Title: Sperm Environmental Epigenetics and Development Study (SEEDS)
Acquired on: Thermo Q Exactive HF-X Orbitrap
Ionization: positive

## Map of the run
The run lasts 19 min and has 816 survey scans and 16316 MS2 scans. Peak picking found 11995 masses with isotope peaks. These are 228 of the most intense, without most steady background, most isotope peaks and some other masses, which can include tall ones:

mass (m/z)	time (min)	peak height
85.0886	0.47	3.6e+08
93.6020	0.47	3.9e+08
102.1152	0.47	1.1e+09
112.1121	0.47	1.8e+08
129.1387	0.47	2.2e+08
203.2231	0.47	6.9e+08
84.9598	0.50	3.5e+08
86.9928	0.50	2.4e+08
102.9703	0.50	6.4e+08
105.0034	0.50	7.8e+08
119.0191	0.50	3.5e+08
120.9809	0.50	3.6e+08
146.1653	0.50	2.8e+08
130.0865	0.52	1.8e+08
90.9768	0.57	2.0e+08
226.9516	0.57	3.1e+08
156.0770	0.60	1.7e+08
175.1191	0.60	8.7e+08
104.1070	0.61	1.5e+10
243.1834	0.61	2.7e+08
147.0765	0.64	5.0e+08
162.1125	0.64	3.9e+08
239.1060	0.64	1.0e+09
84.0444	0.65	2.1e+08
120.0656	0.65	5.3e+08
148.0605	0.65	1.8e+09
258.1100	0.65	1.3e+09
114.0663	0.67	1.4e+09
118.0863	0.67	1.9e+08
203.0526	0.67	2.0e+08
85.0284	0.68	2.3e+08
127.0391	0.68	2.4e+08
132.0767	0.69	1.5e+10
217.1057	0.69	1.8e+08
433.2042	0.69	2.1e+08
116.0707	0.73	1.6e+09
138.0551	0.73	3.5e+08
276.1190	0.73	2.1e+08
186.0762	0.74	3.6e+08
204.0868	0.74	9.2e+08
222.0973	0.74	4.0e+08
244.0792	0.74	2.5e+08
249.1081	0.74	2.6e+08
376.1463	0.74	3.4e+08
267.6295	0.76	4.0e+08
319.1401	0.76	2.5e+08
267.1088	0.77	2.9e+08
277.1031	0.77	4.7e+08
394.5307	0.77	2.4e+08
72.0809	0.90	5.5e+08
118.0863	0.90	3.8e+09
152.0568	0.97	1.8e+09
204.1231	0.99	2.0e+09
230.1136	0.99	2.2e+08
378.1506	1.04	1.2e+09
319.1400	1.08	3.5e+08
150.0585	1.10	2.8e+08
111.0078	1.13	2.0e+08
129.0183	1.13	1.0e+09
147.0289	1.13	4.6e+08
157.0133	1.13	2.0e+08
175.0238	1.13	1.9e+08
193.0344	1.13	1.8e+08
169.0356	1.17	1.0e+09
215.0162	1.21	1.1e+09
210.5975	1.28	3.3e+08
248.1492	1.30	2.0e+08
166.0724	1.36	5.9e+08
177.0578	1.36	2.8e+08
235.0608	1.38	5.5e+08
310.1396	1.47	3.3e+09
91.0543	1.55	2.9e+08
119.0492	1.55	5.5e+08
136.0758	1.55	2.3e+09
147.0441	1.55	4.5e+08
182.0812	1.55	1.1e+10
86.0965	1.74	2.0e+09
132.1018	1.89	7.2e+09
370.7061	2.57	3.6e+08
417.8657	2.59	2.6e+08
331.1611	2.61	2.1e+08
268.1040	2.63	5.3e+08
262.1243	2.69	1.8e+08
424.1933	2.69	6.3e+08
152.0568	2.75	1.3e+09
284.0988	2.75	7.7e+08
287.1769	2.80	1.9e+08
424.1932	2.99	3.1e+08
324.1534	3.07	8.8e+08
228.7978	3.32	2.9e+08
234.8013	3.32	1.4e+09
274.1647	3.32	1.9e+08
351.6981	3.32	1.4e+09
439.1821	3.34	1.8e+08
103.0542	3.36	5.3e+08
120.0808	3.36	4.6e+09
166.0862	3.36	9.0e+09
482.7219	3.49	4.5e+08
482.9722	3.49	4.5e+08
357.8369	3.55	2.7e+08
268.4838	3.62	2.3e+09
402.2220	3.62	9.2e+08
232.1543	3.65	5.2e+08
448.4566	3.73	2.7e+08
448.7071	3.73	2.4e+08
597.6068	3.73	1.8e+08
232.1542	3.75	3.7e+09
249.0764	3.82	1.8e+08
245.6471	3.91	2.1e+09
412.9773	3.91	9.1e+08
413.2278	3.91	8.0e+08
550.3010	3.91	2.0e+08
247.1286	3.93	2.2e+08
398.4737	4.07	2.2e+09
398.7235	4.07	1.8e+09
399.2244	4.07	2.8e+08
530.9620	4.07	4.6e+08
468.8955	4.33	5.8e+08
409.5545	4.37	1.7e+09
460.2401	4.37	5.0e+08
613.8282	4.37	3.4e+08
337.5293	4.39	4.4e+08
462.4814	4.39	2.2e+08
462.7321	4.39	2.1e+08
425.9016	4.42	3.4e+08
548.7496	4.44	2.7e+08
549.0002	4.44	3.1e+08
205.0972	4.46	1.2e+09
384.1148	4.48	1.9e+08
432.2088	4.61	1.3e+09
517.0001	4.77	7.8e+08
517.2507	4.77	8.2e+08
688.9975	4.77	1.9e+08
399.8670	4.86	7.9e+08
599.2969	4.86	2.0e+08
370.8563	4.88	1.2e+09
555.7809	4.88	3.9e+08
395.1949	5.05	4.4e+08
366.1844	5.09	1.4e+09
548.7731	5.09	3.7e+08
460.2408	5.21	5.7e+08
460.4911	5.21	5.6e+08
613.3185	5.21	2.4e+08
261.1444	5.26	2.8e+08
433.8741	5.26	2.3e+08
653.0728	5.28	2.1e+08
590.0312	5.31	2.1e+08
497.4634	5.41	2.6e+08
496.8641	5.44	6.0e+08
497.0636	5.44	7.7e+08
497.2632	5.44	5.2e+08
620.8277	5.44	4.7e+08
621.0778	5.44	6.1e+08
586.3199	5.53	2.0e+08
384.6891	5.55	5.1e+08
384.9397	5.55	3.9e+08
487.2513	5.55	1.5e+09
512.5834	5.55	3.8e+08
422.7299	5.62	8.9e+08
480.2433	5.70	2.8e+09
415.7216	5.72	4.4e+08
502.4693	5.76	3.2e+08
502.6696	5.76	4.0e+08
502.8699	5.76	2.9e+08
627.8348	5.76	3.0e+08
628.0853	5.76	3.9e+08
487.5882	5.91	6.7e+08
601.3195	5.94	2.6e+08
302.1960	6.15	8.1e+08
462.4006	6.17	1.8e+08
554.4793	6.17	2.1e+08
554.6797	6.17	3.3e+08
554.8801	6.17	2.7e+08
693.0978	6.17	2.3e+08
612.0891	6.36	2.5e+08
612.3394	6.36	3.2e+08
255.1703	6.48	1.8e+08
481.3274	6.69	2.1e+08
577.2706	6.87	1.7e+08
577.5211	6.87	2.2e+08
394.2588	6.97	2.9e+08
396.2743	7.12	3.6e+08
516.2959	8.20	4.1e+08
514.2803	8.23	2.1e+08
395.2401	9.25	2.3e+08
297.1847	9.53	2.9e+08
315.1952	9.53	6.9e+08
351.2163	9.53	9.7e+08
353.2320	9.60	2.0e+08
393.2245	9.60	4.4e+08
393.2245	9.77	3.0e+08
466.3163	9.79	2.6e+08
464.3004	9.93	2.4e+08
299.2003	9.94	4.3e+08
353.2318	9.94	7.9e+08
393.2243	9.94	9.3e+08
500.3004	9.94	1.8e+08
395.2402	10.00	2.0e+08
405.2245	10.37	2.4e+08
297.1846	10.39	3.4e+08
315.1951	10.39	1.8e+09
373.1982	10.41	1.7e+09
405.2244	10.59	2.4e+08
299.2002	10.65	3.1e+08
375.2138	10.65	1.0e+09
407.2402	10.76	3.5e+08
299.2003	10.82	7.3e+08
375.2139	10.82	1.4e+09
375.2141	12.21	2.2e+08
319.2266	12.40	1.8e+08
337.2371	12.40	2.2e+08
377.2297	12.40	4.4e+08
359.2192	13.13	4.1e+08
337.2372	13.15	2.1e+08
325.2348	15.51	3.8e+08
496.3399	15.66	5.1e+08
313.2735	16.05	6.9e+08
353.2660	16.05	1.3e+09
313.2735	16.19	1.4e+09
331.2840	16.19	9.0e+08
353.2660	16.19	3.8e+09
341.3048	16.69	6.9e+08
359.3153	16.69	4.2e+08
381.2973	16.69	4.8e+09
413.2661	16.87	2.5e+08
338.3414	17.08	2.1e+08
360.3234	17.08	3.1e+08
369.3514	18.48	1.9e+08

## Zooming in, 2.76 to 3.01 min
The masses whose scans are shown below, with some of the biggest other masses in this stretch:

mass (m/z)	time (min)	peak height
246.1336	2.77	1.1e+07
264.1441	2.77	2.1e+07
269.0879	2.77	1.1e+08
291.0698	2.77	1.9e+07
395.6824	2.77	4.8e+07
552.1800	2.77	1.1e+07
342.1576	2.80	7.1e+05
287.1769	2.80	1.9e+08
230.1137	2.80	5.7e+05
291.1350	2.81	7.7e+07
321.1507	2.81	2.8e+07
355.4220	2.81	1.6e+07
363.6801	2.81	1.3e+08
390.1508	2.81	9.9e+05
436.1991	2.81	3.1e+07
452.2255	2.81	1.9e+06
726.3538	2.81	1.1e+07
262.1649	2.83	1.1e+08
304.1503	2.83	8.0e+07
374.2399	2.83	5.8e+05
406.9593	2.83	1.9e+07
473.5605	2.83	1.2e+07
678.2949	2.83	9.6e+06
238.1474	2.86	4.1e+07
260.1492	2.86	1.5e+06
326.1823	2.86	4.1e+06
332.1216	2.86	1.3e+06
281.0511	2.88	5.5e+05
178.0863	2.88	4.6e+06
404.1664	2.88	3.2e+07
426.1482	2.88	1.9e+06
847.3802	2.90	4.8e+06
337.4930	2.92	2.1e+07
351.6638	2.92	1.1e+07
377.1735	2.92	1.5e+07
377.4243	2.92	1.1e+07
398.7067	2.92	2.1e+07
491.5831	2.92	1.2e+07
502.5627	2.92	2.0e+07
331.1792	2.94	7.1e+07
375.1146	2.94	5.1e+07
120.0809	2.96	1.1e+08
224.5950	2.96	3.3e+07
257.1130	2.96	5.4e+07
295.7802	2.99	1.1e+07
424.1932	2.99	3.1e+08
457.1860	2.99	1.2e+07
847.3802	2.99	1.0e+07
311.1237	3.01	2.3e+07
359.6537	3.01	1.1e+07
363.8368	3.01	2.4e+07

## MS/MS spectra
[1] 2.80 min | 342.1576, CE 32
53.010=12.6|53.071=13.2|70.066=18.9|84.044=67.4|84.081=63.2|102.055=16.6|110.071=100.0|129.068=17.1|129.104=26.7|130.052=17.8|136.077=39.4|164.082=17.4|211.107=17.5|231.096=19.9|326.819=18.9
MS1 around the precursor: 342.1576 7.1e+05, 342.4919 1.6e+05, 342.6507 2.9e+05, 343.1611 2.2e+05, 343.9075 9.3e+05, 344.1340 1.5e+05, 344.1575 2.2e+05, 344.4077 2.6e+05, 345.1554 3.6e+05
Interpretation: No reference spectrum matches. Tentative formulas, best first: C16H25ClN3O3+, score 0.17. Small ions: 110.071 C5H8N3+, 102.055 C4H8NO2+, 84.081 C5H10N+, 84.044 C4H6NO+, 70.066 C4H8N+.

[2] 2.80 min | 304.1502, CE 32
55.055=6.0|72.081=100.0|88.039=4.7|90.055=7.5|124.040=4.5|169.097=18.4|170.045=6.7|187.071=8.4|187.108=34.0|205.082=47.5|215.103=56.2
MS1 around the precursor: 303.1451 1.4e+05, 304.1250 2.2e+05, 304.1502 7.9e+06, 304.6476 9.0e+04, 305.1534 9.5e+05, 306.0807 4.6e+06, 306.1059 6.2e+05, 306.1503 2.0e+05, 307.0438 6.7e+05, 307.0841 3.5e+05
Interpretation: Likely formula C12H21N3O6 ([M+H]+, ion C12H22N3O6+).
Assigned peaks:
55.055 C4H7+
72.081 C4H10N+
88.039 C3H6NO2+
90.055 C3H8NO2+
124.040 C6H6NO2+ (loss of C6H16N2O4)
169.097 C8H13N2O2+ (loss of C4H9NO4)
170.045 C7H8NO4+ (loss of C5H14N2O2)
187.071 C7H11N2O4+ (loss of C5H11NO2)
187.108 C8H15N2O3+ (loss of C4H7NO3)
205.082 C7H13N2O5+ (loss of C5H9NO)
215.103 C9H15N2O4+ (loss of C3H7NO2)

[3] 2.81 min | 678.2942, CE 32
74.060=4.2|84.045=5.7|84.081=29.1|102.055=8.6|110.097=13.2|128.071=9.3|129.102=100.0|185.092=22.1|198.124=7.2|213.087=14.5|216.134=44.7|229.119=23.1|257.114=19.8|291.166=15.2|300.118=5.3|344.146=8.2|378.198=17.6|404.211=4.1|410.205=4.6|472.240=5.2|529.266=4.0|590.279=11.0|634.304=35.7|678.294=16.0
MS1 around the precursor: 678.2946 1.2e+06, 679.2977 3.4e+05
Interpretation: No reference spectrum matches. No confident formula. Neutral losses: CO2 to 634.304. Small ions: 129.102 C6H13N2O+, 128.071 C6H10NO2+, 110.097 C7H12N+, 102.055 C4H8NO2+, 84.081 C5H10N+, 84.045 C4H6NO+.

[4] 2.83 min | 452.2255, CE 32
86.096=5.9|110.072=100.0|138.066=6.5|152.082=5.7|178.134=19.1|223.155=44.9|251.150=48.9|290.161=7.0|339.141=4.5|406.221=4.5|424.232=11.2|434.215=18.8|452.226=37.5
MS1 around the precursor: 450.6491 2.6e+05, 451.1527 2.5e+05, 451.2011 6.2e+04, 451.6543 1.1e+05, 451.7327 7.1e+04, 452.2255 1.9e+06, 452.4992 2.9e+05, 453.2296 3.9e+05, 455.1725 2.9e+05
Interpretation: Ion formula probably C19H30N7O6+.
Assigned peaks:
86.096 C5H12N+
110.072 C5H8N3+
138.066 C6H8N3O+
152.082 C7H10N3O+
178.134 C10H16N3+
223.155 C11H19N4O+
251.150 C12H19N4O2+
339.141 C13H19N6O5+ (loss of C6H11NO)
406.221 C18H28N7O4+ (loss of CH2O2)
424.232 C18H30N7O5+ (loss of CO)
434.215 C19H28N7O5+ (loss of H2O)
452.226 C19H30N7O6+ (precursor)

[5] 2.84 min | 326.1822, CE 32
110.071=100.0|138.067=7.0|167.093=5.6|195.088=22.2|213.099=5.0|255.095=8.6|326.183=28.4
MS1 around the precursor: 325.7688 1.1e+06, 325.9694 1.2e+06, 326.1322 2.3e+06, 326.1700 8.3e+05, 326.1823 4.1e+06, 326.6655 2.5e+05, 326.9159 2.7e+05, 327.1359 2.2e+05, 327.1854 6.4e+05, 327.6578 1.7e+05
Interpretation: Likely formula C14H23N5O4 ([M+H]+, ion C14H24N5O4+). Class: Polypeptides. The spectrum may be mixed.
Candidates for C14H23N5O4 [M+H]+, with the chance of each:
0.06 CC(C)CC(NC(=O)CNC(=O)C(N)Cc1cnc[nH]1)C(=O)O
0.05 CCC(C)C(NC(=O)CNC(=O)C(N)Cc1cnc[nH]1)C(=O)O
0.89 something else
Assigned peaks:
110.071 C5H8N3+
138.067 C6H8N3O+ (loss of C8H16N2O3)
167.093 C7H11N4O+ (loss of C7H13NO3)
195.088 C8H11N4O2+ (loss of C6H13NO2)
213.099 C8H13N4O3+ (loss of C6H11NO)
326.183 C14H24N5O4+ (precursor)

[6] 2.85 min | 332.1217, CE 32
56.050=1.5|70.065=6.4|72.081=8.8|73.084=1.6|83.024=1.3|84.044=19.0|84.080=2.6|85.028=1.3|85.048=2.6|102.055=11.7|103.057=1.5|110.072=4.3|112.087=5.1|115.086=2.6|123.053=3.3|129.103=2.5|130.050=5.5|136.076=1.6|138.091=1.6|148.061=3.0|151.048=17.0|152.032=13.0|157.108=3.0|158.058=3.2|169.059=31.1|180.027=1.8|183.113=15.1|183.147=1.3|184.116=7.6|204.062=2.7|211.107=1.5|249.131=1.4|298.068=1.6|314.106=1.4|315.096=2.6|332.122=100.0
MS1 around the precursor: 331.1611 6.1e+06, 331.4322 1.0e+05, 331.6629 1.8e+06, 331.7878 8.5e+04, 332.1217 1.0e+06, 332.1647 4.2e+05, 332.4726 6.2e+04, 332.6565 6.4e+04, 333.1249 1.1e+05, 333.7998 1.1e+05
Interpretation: Tentatively tyrosylglutamine, NC(=O)CCC(NC(=O)C(N)Cc1ccc(O)cc1)C(=O)O or a related isomer (C14H19N3O5, [M+Na]+). The spectrum may be mixed.
Assigned peaks:
56.050 C3H6N+
70.065 C4H8N+
72.081 C4H10N+
83.024 C3H3N2O+
84.044 C4H6NO+
84.080 C5H10N+
85.028 C4H5O2+
102.055 C4H8NO2+
110.072 C5H8N3+
112.087 C5H10N3+
115.086 C5H11N2O+
123.053 C4H8N2NaO+
129.103 C6H13N2O+
130.050 C5H8NO3+
136.076 C8H10NO+ (loss of C6H9N2NaO4)
138.091 C8H12NO+ (loss of C6H7N2NaO4)
148.061 C5H10NO4+ (loss of C9H9N2NaO)
151.048 C5H8N2NaO2+ (loss of C9H11NO3)
152.032 C5H7NNaO3+ (loss of C9H12N2O2)
158.058 C8H9NNaO+ (loss of C6H10N2O4)
169.059 C5H10N2NaO3+ (loss of C9H9NO2)
180.027 C6H7NNaO4+ (loss of C8H12N2O)
183.113 C9H15N2O2+ (loss of C5H4NNaO3)
211.107 C10H15N2O3+ (loss of C4H4NNaO2)
315.096 C14H16N2NaO5+ (loss of NH3)
332.122 C14H19N3NaO5+ (precursor)

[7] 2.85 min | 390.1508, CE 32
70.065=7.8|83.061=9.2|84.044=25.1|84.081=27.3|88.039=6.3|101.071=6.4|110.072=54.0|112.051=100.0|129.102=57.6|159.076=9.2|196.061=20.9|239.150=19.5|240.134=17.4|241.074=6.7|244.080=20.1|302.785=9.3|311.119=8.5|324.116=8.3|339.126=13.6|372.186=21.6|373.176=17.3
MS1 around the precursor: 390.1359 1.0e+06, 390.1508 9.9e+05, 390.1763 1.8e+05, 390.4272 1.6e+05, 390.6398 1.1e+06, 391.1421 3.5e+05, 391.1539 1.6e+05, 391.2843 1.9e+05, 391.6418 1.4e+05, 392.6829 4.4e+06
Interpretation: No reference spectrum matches. No confident formula. Small ions: 159.076 C6H11N2O3+, 129.102 C6H13N2O+, 112.051 C4H6N3O+, 110.072 C5H8N3+, 101.071 C4H9N2O+, 88.039 C3H6NO2+, 84.081 C5H10N+, 84.044 C4H6NO+, 70.065 C4H8N+. The spectrum may be mixed.

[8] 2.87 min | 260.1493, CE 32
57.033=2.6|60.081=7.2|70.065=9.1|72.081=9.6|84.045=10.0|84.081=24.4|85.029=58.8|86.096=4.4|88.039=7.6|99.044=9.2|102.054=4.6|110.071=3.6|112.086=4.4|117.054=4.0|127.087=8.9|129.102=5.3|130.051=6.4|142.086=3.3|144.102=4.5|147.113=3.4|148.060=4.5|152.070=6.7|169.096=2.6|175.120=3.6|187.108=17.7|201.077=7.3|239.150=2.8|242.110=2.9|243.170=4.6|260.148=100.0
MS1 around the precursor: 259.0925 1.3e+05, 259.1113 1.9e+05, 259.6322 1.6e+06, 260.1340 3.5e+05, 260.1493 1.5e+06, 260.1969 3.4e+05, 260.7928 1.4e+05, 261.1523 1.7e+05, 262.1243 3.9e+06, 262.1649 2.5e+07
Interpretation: Tentatively the lipid CAR 5:1;O (C12H21NO5, [M+H]+). The spectrum may be mixed.
Assigned peaks:
57.033 C3H5O+
60.081 C3H10N+
70.065 C4H8N+ (loss of C8H14O5)
72.081 C4H10N+ (loss of C8H12O5)
84.045 C4H6NO+ (loss of C8H16O4)
84.081 C5H10N+ (loss of C7H12O5)
85.029 C4H5O2+ (loss of C8H17NO3)
86.096 C5H12N+ (loss of C7H10O5)
88.039 C3H6NO2+ (loss of C9H16O3)
99.044 C5H7O2+ (loss of C7H15NO3)
102.054 C4H8NO2+ (loss of C8H14O3)
117.054 C5H9O3+ (loss of C7H13NO2)
130.051 C5H8NO3+ (loss of C7H14O2)
142.086 C7H12NO2+ (loss of C5H10O3)
144.102 C7H14NO2+ (loss of C5H8O3)
148.060 C5H10NO4+ (loss of C7H12O)
201.077 C9H13O5+ (loss of C3H9N)
260.148 C12H22NO5+ (precursor)

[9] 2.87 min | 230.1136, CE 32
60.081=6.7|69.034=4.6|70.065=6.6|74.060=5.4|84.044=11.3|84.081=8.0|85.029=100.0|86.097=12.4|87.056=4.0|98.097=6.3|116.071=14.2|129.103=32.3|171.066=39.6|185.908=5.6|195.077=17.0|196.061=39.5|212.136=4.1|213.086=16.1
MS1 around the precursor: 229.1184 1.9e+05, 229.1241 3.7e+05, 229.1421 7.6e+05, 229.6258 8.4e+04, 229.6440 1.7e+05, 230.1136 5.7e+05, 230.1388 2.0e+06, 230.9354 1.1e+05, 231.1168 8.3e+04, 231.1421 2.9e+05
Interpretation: Ion formula probably C9H16N3O4+. The spectrum may be mixed.
Assigned peaks:
60.081 C3H10N+ (loss of C6H6N2O4)
69.034 C4H5O+ (loss of C5H11N3O3)
70.065 C4H8N+ (loss of C5H8N2O4)
74.060 C3H8NO+ (loss of C6H8N2O3)
84.044 C4H6NO+ (loss of C5H10N2O3)
84.081 C5H10N+ (loss of C4H6N2O4)
85.029 C4H5O2+ (loss of C5H11N3O2)
86.097 C5H12N+ (loss of C4H4N2O4)
87.056 C3H7N2O+ (loss of C6H9NO3)
98.097 C6H12N+ (loss of C3H4N2O4)
116.071 C5H10NO2+ (loss of C4H6N2O2)
129.103 C6H13N2O+ (loss of C3H3NO3)
195.077 C9H11N2O3+ (loss of H2O + NH3)
213.086 C9H13N2O4+ (loss of NH3)

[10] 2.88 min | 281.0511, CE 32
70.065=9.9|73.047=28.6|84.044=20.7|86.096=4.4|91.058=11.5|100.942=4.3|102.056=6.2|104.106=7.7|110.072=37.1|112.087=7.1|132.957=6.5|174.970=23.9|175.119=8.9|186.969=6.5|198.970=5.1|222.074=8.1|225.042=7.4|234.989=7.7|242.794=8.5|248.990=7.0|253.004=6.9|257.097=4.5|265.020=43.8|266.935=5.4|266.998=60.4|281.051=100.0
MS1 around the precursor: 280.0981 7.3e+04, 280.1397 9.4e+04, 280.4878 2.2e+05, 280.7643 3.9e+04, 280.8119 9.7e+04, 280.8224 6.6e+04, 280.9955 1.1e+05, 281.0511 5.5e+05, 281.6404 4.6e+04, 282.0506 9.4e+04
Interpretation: Likely siloxane background ion. The spectrum may be mixed.

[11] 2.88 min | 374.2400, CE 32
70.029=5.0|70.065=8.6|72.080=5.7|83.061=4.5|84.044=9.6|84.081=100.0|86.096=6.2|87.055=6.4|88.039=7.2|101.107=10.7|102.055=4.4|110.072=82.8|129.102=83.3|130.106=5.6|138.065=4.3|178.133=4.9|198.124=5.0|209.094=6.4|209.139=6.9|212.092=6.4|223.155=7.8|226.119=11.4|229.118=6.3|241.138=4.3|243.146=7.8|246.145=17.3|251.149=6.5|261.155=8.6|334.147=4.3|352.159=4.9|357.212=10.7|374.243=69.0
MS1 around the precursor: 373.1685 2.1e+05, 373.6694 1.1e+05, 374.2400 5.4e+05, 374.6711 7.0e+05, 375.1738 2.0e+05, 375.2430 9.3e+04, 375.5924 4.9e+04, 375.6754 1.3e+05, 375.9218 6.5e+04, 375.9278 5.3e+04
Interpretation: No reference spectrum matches. Tentative formulas, best first: C16H32N5O5+, score 0.94. Top candidate: [M+H]+ of C16H31N5O5. Assuming C16H32N5O5+: peaks explained: 261.155 C10H21N4O4+, 246.145 C10H20N3O4+, 243.146 C10H19N4O3+, 229.118 C10H17N2O4+, 226.119 C10H16N3O3+, 223.155 C11H19N4O+, 212.092 C10H14NO4+, 198.124 C9H16N3O2+, 129.102 C6H13N2O+, 110.072 C5H8N3+, 102.055 C4H8NO2+, 101.107 C5H13N2+, 88.039 C3H6NO2+, 87.055 C3H7N2O+, 86.096 C5H12N+, 84.081 C5H10N+, 84.044 C4H6NO+, 83.061 C4H7N2+, 72.080 C4H10N+, 70.065 C4H8N+, 70.029 C3H4NO+. The spectrum may be mixed.

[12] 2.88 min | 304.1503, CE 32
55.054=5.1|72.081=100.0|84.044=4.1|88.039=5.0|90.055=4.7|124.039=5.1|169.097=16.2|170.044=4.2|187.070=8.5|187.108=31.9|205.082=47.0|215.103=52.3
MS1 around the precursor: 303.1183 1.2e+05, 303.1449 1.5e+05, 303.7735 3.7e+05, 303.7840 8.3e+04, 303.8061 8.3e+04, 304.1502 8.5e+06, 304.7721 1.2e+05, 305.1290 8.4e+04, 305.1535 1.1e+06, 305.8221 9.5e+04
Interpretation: Likely formula C12H21N3O6 ([M+H]+, ion C12H22N3O6+).
Assigned peaks:
55.054 C4H7+
72.081 C4H10N+
84.044 C4H6NO+
88.039 C3H6NO2+
90.055 C3H8NO2+
124.039 C6H6NO2+ (loss of C6H16N2O4)
169.097 C8H13N2O2+ (loss of C4H9NO4)
170.044 C7H8NO4+ (loss of C5H14N2O2)
187.108 C8H15N2O3+ (loss of C4H7NO3)
205.082 C7H13N2O5+ (loss of C5H9NO)
215.103 C9H15N2O4+ (loss of C3H7NO2)

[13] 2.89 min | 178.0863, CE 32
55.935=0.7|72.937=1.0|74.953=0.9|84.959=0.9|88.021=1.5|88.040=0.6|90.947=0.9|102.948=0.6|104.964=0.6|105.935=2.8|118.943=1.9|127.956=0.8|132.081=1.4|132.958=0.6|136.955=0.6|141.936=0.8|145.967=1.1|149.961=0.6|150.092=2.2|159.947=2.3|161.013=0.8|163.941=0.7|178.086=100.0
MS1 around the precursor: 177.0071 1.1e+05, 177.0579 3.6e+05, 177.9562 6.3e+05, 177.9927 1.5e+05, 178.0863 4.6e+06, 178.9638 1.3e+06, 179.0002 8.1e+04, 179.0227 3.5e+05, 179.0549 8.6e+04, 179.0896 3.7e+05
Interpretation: Ion formula probably C10H12NO2+.

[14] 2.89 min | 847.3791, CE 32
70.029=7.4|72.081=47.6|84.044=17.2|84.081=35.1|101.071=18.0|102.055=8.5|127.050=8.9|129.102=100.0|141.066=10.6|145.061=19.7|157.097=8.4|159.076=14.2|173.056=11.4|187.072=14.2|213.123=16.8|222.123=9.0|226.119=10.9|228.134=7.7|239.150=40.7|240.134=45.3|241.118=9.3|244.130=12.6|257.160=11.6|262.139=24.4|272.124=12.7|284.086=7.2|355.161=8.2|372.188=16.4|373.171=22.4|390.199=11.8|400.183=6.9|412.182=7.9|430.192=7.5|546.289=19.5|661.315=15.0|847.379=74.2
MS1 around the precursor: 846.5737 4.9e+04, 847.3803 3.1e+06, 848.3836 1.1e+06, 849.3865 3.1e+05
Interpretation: Likely formula C33H54N10O16 ([M+H]+, ion C33H55N10O16+). Class: Carboxylic acids and derivatives.
Assigned peaks:
70.029 C3H4NO+
72.081 C4H10N+
84.044 C4H6NO+
84.081 C5H10N+
101.071 C4H9N2O+
102.055 C4H8NO2+
127.050 C5H7N2O2+
129.102 C6H13N2O+
141.066 C6H9N2O2+
145.061 C5H9N2O3+
157.097 C7H13N2O2+
159.076 C6H11N2O3+
173.056 C6H9N2O4+
187.072 C7H11N2O4+
213.123 C10H17N2O3+
222.123 C11H16N3O2+
226.119 C10H16N3O3+
228.134 C10H18N3O3+
239.150 C11H19N4O2+
240.134 C11H18N3O3+
241.118 C11H17N2O4+
244.130 C10H18N3O4+
257.160 C11H21N4O3+
262.139 C10H20N3O5+
272.124 C11H18N3O5+
847.379 C33H55N10O16+ (precursor)

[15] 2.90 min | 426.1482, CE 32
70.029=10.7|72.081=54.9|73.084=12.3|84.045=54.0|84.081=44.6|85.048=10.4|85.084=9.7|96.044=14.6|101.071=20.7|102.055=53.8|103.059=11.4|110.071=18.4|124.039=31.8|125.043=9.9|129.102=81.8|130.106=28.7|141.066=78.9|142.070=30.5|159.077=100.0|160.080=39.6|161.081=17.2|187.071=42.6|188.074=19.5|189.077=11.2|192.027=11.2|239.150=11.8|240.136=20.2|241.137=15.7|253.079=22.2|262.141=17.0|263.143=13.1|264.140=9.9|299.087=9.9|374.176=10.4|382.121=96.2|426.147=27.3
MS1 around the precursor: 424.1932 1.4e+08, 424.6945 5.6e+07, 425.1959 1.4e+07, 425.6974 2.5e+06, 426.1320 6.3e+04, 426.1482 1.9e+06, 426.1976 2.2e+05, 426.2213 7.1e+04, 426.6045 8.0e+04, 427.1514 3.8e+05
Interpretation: Ion formula probably C16H25N3NaO9+. Another ion of the same compound would help confirm this. The spectrum may be mixed.
Assigned peaks:
70.029 C3H4NO+
72.081 C4H10N+
84.045 C4H6NO+
84.081 C5H10N+
96.044 C5H6NO+
101.071 C4H9N2O+
102.055 C4H8NO2+
110.071 C5H8N3+
124.039 C6H6NO2+
129.102 C6H13N2O+
141.066 C6H9N2O2+
159.077 C6H11N2O3+
187.071 C7H11N2O4+
192.027 C7H7NNaO4+
240.136 C14H19NNaO+ (loss of C2H6N2O8)
253.079 C9H14N2NaO5+ (loss of C7H11NO4)
299.087 C12H15N2O7+ (loss of C4H10NNaO2)
382.121 C14H21N3NaO8+ (loss of C2H4O)
426.147 C16H25N3NaO9+ (precursor)

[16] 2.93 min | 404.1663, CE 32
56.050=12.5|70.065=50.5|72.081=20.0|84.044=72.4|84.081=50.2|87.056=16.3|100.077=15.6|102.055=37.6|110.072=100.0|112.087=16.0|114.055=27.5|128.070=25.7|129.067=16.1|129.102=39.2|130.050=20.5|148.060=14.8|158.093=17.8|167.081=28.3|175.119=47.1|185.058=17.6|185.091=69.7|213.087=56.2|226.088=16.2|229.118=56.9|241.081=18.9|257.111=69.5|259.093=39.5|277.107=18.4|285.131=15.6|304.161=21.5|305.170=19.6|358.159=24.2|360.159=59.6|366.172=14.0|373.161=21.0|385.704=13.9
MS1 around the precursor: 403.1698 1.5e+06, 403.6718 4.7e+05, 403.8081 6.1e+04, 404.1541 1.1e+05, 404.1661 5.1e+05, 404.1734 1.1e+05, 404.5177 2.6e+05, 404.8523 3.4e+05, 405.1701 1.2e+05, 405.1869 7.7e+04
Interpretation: Ion formula probably C16H26N3O9+. The spectrum may be mixed.
Candidates for C16H25N3O9 [M+H]+, with the chance of each:
0.07 CC(=O)C(CCC(=O)O)NC(=O)C(CCC(=O)O)NC(=O)C(N)CCC(=O)O
0.04 CC(CCC(=O)O)NC(=O)CCC(NC=O)C(=O)NC(CCC(=O)O)C(=O)O
0.89 something else
Assigned peaks:
56.050 C3H6N+
70.065 C4H8N+
72.081 C4H10N+
84.044 C4H6NO+
84.081 C5H10N+
87.056 C3H7N2O+
102.055 C4H8NO2+
110.072 C5H8N3+
112.087 C5H10N3+
114.055 C5H8NO2+
128.070 C6H10NO2+
129.067 C5H9N2O2+
129.102 C6H13N2O+
130.050 C5H8NO3+
148.060 C5H10NO4+
158.093 C6H12N3O2+
167.081 C8H11N2O2+
185.058 C10H7N3O+•
213.087 C9H13N2O4+ (loss of C7H13NO5)
229.118 C10H17N2O4+ (loss of C6H9NO5)
259.093 C10H15N2O6+ (loss of C6H11NO3)
277.107 C15H17O5+
305.170 C13H25N2O6+ (loss of C3HNO3)

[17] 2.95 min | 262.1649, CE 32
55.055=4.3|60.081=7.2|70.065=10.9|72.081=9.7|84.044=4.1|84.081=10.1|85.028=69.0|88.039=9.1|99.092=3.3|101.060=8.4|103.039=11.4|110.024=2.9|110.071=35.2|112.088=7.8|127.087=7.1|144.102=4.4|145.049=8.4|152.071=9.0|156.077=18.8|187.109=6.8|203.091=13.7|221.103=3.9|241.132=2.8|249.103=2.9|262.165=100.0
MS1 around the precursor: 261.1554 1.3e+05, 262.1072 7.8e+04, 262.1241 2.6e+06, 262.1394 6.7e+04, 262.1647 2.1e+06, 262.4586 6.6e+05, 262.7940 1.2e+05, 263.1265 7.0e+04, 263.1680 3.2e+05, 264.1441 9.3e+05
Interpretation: Tentatively the lipid CAR 5:0;O (C12H23NO5, [M+H]+). The spectrum may be mixed.
Assigned peaks:
55.055 C4H7+
60.081 C3H10N+
70.065 C4H8N+ (loss of C8H16O5)
72.081 C4H10N+ (loss of C8H14O5)
84.044 C4H6NO+ (loss of C8H18O4)
84.081 C5H10N+ (loss of C7H14O5)
85.028 C4H5O2+ (loss of C8H19NO3)
88.039 C3H6NO2+ (loss of C9H18O3)
101.060 C5H9O2+ (loss of C7H15NO3)
103.039 C4H7O3+ (loss of C8H17NO2)
110.024 C5H4NO2+
144.102 C7H14NO2+ (loss of C5H10O3)
145.049 C6H9O4+ (loss of C6H15NO)
203.091 C9H15O5+ (loss of C3H9N)
262.165 C12H24NO5+ (precursor)

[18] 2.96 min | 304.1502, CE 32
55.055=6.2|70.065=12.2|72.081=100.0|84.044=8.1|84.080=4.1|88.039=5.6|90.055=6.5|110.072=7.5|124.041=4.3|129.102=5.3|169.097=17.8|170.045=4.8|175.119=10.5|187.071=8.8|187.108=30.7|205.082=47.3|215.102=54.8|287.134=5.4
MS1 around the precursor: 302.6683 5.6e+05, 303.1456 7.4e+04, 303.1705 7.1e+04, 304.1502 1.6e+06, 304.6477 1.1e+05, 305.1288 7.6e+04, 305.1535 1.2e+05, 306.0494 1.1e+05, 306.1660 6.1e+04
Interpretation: Likely formula C12H21N3O6 ([M+H]+, ion C12H22N3O6+).
Assigned peaks:
55.055 C4H7+
70.065 C4H8N+
72.081 C4H10N+
84.044 C4H6NO+
84.080 C5H10N+
88.039 C3H6NO2+
90.055 C3H8NO2+
110.072 C5H8N3+ (loss of C7H14O6)
129.102 C6H13N2O+ (loss of C6H9NO5)
169.097 C8H13N2O2+ (loss of C4H9NO4)
170.045 C7H8NO4+ (loss of C5H14N2O2)
187.071 C7H11N2O4+ (loss of C5H11NO2)
187.108 C8H15N2O3+ (loss of C4H7NO3)
205.082 C7H13N2O5+ (loss of C5H9NO)
215.102 C9H15N2O4+ (loss of C3H7NO2)

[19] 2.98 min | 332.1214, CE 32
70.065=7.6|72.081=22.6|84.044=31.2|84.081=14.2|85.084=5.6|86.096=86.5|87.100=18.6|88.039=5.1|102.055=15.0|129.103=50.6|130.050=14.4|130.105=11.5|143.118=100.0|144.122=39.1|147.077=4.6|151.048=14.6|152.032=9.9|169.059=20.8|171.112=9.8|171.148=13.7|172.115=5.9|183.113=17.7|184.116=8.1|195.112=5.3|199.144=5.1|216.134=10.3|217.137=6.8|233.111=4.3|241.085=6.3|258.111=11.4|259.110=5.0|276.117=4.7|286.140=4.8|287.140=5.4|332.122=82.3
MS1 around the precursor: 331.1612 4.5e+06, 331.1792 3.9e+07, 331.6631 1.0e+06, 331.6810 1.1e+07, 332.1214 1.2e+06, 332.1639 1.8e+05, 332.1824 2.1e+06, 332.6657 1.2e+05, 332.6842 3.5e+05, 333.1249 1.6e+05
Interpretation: Tentatively tyrosylglutamine, NC(=O)CCC(NC(=O)C(N)Cc1ccc(O)cc1)C(=O)O or a related isomer (C14H19N3O5, [M+Na]+). Class: Carboxylic acids and derivatives. A better scan would help confirm this. The spectrum may be mixed.
Assigned peaks:
70.065 C4H8N+
72.081 C4H10N+
84.044 C4H6NO+
84.081 C5H10N+
86.096 C5H12N+
88.039 C3H6NO2+
102.055 C4H8NO2+
129.103 C6H13N2O+
130.050 C5H8NO3+
143.118 C7H15N2O+ (loss of C7H4NNaO4)
147.077 C5H11N2O3+ (loss of C9H8NNaO2)
151.048 C5H8N2NaO2+ (loss of C9H11NO3)
152.032 C5H7NNaO3+ (loss of C9H12N2O2)
169.059 C5H10N2NaO3+ (loss of C9H9NO2)
183.113 C9H15N2O2+ (loss of C5H4NNaO3)
195.112 C10H15N2O2+ (loss of C4H4NNaO3)
241.085 C13H14NaO3+ (loss of CH5N3O2)
258.111 C13H17NNaO3+ (loss of CH2N2O2)
332.122 C14H19N3NaO5+ (precursor)

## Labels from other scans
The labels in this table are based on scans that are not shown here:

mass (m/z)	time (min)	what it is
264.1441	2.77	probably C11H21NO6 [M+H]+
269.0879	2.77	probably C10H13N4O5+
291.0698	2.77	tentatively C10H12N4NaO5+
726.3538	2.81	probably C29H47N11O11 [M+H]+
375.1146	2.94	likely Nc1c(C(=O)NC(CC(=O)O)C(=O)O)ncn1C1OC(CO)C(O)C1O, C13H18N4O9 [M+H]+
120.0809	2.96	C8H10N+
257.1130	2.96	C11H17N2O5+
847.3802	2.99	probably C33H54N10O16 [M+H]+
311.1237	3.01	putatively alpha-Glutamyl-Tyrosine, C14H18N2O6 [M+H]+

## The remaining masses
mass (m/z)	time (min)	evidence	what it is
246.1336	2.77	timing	probably [M+H-H2O]+ of the molecule that gives 264.1441 (C11H21NO6)
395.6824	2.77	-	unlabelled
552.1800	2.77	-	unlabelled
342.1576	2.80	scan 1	unlabelled
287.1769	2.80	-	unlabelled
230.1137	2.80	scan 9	tentatively C9H16N3O4+ (the spectrum may be mixed)
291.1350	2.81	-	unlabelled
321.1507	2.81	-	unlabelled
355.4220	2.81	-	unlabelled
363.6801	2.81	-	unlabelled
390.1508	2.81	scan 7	unlabelled
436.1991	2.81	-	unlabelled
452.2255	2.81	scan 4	tentatively C19H30N7O6+
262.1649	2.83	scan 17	tentatively CAR 5:0;O, C12H23NO5 [M+H]+ (the spectrum may be mixed)
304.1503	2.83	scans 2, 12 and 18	probably C12H21N3O6 [M+H]+
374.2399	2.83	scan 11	unlabelled
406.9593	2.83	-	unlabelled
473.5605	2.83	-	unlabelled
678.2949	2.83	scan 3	unlabelled
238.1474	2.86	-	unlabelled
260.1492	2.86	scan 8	tentatively CAR 5:1;O, C12H21NO5 [M+H]+ (the spectrum may be mixed)
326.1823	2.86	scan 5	probably C14H23N5O4 [M+H]+ (the spectrum may be mixed)
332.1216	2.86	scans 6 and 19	tentatively tyrosylglutamine or an isomer, C14H19N3O5 [M+Na]+ (the spectrum may be mixed)
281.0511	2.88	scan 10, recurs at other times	probably a siloxane background ion (perhaps background, or a peak's tail)
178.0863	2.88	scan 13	tentatively C10H12NO2+
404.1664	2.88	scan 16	tentatively C16H26N3O9+ (the spectrum may be mixed)
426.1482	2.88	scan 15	tentatively C16H25N3NaO9+ (the spectrum may be mixed)
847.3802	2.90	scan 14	probably C33H54N10O16 [M+H]+
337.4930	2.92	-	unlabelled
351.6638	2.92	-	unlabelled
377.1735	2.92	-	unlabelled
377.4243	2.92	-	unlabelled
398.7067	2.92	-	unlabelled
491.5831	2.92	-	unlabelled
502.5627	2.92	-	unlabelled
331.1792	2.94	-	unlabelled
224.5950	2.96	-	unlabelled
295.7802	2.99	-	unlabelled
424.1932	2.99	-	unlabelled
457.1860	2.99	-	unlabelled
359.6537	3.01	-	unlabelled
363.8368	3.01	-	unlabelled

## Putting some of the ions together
- At 2.77 min, 2 masses probably come from one molecule, C11H21NO6: 264.1441 [M+H]+ and 246.1336 [M+H-H2O]+.